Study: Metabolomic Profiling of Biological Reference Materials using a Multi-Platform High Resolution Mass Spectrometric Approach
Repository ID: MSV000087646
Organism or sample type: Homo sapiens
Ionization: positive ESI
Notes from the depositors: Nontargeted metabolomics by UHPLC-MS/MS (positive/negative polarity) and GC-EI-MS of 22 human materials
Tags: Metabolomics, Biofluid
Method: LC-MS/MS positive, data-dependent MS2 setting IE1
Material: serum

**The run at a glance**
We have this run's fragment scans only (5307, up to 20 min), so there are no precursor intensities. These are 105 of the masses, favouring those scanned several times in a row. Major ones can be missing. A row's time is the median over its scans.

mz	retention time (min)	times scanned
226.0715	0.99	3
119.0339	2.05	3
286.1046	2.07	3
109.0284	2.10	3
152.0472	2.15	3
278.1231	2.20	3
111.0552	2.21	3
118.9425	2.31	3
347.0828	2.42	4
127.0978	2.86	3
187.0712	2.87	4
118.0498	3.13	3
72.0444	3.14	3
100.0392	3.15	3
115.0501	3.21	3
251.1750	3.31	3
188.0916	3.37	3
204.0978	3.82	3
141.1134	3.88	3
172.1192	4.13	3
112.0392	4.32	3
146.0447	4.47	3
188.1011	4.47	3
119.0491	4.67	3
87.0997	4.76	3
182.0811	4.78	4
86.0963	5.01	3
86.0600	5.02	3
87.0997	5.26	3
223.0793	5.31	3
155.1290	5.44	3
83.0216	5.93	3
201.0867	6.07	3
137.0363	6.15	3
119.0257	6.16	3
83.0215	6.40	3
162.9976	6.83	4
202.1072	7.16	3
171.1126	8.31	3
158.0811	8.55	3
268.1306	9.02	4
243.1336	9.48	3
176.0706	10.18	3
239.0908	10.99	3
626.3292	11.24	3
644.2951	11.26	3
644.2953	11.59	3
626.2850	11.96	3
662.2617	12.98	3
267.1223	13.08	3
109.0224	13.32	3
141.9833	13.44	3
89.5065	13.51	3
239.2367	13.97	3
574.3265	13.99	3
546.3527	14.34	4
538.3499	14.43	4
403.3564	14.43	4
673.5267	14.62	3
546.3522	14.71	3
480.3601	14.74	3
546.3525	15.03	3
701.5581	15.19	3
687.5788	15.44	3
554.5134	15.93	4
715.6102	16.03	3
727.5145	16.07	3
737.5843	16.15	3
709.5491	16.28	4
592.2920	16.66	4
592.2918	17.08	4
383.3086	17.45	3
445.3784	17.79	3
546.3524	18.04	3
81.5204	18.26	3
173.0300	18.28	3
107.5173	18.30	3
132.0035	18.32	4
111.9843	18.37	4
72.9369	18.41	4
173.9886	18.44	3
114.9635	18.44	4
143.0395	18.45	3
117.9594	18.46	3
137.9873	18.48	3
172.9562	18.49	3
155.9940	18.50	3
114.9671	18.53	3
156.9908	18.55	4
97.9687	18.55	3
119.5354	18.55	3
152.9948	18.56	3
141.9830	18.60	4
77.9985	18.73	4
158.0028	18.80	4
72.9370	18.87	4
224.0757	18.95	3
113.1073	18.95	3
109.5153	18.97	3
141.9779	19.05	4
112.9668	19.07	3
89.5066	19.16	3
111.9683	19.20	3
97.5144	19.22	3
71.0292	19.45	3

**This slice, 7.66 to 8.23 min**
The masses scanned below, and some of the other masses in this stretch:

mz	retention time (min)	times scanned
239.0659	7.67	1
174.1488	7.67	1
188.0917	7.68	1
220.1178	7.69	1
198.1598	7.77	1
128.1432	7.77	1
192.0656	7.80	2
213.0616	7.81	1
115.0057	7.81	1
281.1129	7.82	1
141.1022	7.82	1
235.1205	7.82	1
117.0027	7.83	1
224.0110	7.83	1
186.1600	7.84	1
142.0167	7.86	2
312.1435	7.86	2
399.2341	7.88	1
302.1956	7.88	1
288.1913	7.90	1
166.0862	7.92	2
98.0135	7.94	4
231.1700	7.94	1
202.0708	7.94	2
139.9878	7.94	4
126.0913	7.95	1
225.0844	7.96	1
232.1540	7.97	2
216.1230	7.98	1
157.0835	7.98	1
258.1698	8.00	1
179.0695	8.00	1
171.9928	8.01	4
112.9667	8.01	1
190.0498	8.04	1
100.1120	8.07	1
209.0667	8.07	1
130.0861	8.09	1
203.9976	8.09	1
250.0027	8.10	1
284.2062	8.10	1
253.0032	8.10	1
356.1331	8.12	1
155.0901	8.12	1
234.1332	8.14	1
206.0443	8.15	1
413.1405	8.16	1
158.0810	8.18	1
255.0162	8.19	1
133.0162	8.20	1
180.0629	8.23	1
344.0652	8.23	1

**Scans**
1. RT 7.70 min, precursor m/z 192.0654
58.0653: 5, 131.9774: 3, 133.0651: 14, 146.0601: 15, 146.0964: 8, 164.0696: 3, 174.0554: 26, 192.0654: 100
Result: Fragments: 174.0554 C10H8NO2+, 164.0696 C9H10NO2+, 146.0601 C9H8NO+, 133.0651 C9H9O+. Likely formula C10H9NO3 ([M+H]+, ion C10H10NO3+). Estimated probability 0.97.
Chance of each structure for C10H9NO3 [M+H]+:
- (2-oxo-2,3-dihydro-1H-indol-3-yl)acetic acid, O=C(O)CC1C(O)=Nc2ccccc21: 33%
- other: 67%

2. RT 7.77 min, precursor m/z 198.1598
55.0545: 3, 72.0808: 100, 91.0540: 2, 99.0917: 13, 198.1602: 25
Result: Fragment formulas: 99.0917 C5H11N2+, 72.0808 C4H10N+. Likely formula C10H19N3O ([M+H]+, ion C10H20N3O+). Estimated probability 0.90.

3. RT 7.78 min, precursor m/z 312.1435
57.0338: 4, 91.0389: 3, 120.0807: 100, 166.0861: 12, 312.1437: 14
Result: Peaks explained: 166.0861 C9H12NO2+, 120.0807 C8H10N+. The ion is C15H22NO6+. Estimated probability 0.95. Class: Carboxylic acids and derivatives.

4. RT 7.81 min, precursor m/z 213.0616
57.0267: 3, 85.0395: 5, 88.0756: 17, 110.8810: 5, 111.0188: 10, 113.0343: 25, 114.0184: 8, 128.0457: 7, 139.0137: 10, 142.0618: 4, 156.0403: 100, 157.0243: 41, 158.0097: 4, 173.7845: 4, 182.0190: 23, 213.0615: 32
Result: Fragments: 182.0190 C6H4N3O4+, 157.0243 C5H5N2O4+, 156.0403 C5H6N3O3+, 139.0137 C5H3N2O3+, 113.0343 C4H5N2O2+, 111.0188 C4H3N2O2+. Likely formula C7H8N4O4 ([M+H]+, ion C7H9N4O4+). Estimated probability 0.98.

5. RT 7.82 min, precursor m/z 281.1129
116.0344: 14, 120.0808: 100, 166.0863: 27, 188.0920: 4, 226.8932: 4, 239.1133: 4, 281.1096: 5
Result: Likely formula C13H16N2O5 ([M+H]+, ion C13H17N2O5+). Estimated probability 0.92. Class: Carboxylic acids and derivatives.
Chance of each structure for C13H16N2O5 [M+H]+:
- O=C(CO)NCC(=O)NC(Cc1ccccc1)C(=O)O (in silico): 11%
- H-phe-asp-oh, NC(Cc1ccccc1)C(=O)NC(CC(=O)O)C(=O)O: 4%
- beta-aspartyl-phenylalanine, NC(CC(=O)NC(Cc1ccccc1)C(=O)O)C(=O)O: 4%
- Asp-Phe, NC(CC(=O)O)C(=O)NC(Cc1ccccc1)C(=O)O: 3%
- other: 78%

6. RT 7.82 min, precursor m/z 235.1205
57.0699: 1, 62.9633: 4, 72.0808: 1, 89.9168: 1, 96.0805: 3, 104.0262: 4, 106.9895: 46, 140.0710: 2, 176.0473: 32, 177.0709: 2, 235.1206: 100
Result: Losses from the precursor: C3H9N to 176.0473. Fragments with one fitting formula: 96.0805 C6H10N+.

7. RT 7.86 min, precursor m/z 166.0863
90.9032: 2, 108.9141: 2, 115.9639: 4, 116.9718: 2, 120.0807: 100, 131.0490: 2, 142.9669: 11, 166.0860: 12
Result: Phenylalanine, NC(Cc1ccccc1)C(=O)O; C9H11NO2, [M+H]+. No standard was run. Estimated probability 0.91. Class: Carboxylic acids and derivatives.
Chance of each structure for C9H11NO2 [M+H]+:
- Phenylalanine, NC(Cc1ccccc1)C(=O)O: 91%
- other: 9%

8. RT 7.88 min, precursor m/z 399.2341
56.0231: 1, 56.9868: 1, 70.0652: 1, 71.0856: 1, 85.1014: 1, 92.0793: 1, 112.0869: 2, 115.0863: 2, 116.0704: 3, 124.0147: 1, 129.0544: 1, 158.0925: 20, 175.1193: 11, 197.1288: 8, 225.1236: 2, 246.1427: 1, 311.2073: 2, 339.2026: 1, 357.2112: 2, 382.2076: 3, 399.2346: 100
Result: Likely formula C17H30N6O5 ([M+H]+, ion C17H31N6O5+). Estimated probability 0.97. Class: Polypeptides.
Chance of each structure for C17H30N6O5 [M+H]+:
- CC(C)CC(NC(=O)C1CCC(=O)N1)C(=O)NC(CCCN=C(N)N)C(=O)O: 45%
- Pyroglutamylisoleucylarginine, CCC(C)C(NC(=O)C1CCC(=O)N1)C(=O)NC(CCCN=C(N)N)C(=O)O: 12%
- other: 43%

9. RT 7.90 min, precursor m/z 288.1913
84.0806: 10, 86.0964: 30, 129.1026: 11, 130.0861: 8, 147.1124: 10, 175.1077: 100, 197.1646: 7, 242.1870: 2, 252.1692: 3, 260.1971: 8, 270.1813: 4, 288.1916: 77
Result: Fragments: 175.1077 C7H15N2O3+, 129.1026 C6H13N2O+, 86.0964 C5H12N+, 84.0806 C5H10N+. Likely formula C13H25N3O4 ([M+H]+, ion C13H26N3O4+). Estimated probability 0.93.
Chance of each structure for C13H25N3O4 [M+H]+:
- CC(C)CC(NC(=O)C(CCCCN)NC=O)C(=O)O (in silico): 8%
- [(2S)-2-formamidohexanoyl] (2S)-2,6-diaminohexanoate, CCCCC(NC=O)C(=O)OC(=O)C(N)CCCCN: 4%
- CCC(C)C(NC(=O)C(CCCCN)NC=O)C(=O)O (in silico): 4%
- other: 84%

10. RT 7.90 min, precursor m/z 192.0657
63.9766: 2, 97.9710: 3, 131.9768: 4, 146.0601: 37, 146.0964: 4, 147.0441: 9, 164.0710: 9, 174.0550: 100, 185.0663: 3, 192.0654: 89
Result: Peaks explained: 174.0550 C10H8NO2+, 164.0710 C9H10NO2+, 147.0441 C9H7O2+, 146.0601 C9H8NO+. The ion is C10H10NO3+. Estimated probability 1.00.

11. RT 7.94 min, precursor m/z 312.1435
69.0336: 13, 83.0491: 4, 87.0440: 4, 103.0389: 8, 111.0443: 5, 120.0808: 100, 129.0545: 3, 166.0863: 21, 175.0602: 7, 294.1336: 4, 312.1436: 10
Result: Fragment formulas: 166.0863 C9H12NO2+, 120.0808 C8H10N+, 69.0336 C4H5O+. Likely formula C15H21NO6 ([M+H]+, ion C15H22NO6+). Estimated probability 0.77. Class: Carboxylic acids and derivatives.
Chance of each structure for C15H23NO7 [M+H-H2O]+:
- NC(Cc1ccccc1)C(=O)OCC(O)C(O)C(O)C(O)CO: 19%
- other: 81%

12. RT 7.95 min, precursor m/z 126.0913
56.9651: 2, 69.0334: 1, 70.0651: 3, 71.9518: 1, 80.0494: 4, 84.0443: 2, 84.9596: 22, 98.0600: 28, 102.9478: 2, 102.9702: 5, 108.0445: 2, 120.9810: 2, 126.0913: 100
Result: The ion is C7H12NO+. Possibly formed in the source. Estimated probability 0.94.

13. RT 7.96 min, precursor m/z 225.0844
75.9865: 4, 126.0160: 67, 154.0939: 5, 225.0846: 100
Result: Tentative composition C8H14N2NaO4+. Estimated probability 0.50.

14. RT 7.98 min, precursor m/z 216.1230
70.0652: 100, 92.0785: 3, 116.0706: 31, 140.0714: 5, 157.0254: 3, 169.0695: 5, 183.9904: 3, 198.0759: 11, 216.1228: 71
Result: Assigned ions: 140.0714 C7H10NO2+, 116.0706 C5H10NO2+, 70.0652 C4H8N+. Likely formula C10H17NO4 ([M+H]+, ion C10H18NO4+). Estimated probability 0.91. Class: Carboxylic acids and derivatives.
Chance of each structure for C10H17NO4 [M+H]+:
- N-Boc-D-proline, CC(C)(C)OC(=O)N1CCCC1C(=O)O: 44%
- other: 56%

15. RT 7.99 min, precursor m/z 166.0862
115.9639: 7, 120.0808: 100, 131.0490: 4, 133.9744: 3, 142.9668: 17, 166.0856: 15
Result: Phenylalanine, NC(Cc1ccccc1)C(=O)O; C9H11NO2, [M+H]+. No standard was run. Estimated probability 0.91. Class: Carboxylic acids and derivatives.
Chance of each structure for C9H11NO2 [M+H]+:
- Phenylalanine, NC(Cc1ccccc1)C(=O)O: 91%
- other: 9%

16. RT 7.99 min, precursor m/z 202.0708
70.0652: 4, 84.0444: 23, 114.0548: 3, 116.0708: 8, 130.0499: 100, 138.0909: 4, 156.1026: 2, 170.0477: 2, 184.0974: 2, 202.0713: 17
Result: Fragment formulas: 130.0499 C5H8NO3+, 114.0548 C5H8NO2+, 84.0444 C4H6NO+, 70.0652 C4H8N+. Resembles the [M+H]+ spectrum of N-acetyl-dl-glutamic acid (CC(=O)NC(CCC(=O)O)C(=O)O, m/z 190.0710); the precursor differs by +C. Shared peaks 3, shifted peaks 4. Ion C8H12NO5+, neutral C8H11NO5. The scaffold is a hypothesis.

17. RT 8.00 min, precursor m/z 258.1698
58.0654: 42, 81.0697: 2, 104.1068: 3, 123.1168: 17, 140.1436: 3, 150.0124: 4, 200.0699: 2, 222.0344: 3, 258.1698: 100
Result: Fragment formulas: 123.1168 C9H15+, 58.0654 C3H8N+. Likely formula C13H23NO4 ([M+H]+, ion C13H24NO4+). Estimated probability 0.98.
Chance of each structure for C13H23NO4 [M+H]+:
- 4-oxo-4-(2,2,6,6-tetramethylpiperidin-4-yl)oxybutanoic acid, CC1(C)CC(OC(=O)CCC(=O)O)CC(C)(C)N1: 39%
- COC(=O)CC(=O)OC1CC(C)(C)NC(C)(C)C1: 7%
- other: 54%

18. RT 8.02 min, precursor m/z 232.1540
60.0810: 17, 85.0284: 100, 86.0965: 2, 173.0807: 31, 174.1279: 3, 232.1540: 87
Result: Neutral losses: C3H9N (trimethylamine) to 173.0807. Characteristic ions: 85.0284 acylcarnitine marker, 60.0810 protonated trimethylamine. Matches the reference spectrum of CAR 4:0: C11H22NO4, ion [M]+. (acylcarnitine)

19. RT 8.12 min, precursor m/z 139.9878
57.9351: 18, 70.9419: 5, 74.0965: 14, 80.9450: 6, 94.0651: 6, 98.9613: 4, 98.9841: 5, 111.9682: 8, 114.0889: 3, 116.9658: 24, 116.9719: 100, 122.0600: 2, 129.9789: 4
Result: Likely inorganic or metal-containing ion. Estimated probability 0.80.

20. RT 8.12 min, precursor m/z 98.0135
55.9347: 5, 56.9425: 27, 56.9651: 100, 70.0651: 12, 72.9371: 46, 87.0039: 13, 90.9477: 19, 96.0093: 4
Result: Likely inorganic or metal-containing ion. Estimated probability 0.80.

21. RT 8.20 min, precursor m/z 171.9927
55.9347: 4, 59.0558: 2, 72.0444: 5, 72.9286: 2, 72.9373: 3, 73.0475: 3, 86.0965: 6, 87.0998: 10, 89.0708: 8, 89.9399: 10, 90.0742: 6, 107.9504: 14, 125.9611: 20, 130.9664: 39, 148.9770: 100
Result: Likely inorganic or metal-containing ion. Estimated probability 0.80.

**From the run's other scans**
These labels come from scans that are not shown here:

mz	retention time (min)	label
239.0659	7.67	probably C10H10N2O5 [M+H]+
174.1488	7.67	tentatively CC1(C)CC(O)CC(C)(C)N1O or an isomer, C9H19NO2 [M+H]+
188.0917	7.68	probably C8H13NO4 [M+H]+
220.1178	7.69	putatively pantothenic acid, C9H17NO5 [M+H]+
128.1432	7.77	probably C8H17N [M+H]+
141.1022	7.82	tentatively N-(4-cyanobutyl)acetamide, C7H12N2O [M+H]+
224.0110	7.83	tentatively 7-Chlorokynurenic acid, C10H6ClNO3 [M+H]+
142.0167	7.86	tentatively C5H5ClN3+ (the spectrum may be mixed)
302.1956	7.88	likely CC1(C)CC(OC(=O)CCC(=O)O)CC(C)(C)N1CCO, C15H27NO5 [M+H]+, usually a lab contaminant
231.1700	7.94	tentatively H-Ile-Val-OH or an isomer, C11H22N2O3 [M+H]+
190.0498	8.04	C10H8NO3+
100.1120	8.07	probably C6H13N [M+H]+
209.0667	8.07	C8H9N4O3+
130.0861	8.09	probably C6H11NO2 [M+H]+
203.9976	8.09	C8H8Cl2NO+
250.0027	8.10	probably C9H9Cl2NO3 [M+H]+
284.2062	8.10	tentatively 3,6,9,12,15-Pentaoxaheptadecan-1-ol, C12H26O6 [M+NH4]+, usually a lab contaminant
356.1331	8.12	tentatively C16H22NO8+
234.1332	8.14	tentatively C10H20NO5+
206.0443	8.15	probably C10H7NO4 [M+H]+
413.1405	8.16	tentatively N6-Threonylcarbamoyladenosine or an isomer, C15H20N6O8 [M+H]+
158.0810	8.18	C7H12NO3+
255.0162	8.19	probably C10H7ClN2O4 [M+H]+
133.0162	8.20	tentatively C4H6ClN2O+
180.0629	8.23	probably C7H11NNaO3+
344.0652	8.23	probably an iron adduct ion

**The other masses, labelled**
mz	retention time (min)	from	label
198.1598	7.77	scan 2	probably C10H19N3O [M+H]+
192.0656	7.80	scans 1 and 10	probably C10H9NO3 [M+H]+
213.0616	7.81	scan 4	probably C7H8N4O4 [M+H]+
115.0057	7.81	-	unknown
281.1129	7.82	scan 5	probably C13H16N2O5 [M+H]+
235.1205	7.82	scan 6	unknown
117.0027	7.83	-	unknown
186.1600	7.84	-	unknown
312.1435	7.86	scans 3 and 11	probably C15H21NO6 [M+H]+
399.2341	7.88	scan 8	probably C17H30N6O5 [M+H]+
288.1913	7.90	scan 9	probably C13H25N3O4 [M+H]+
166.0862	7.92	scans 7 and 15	Phenylalanine, C9H11NO2 [M+H]+
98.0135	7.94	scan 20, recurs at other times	probably an inorganic or metal-containing ion (perhaps background, or a peak's tail)
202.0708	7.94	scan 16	probably C8H11NO5 [M+H]+
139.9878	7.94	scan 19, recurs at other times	probably an inorganic or metal-containing ion (perhaps background, or a peak's tail)
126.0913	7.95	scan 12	C7H12NO+
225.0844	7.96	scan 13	tentatively C8H14N2NaO4+
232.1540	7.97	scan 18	putatively CAR 4:0, C11H22NO4 [M]+
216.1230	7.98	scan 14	probably C10H17NO4 [M+H]+
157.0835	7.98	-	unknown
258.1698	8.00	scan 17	probably C13H23NO4 [M+H]+
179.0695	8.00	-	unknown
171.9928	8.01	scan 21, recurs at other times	probably an inorganic or metal-containing ion (perhaps background, or a peak's tail)
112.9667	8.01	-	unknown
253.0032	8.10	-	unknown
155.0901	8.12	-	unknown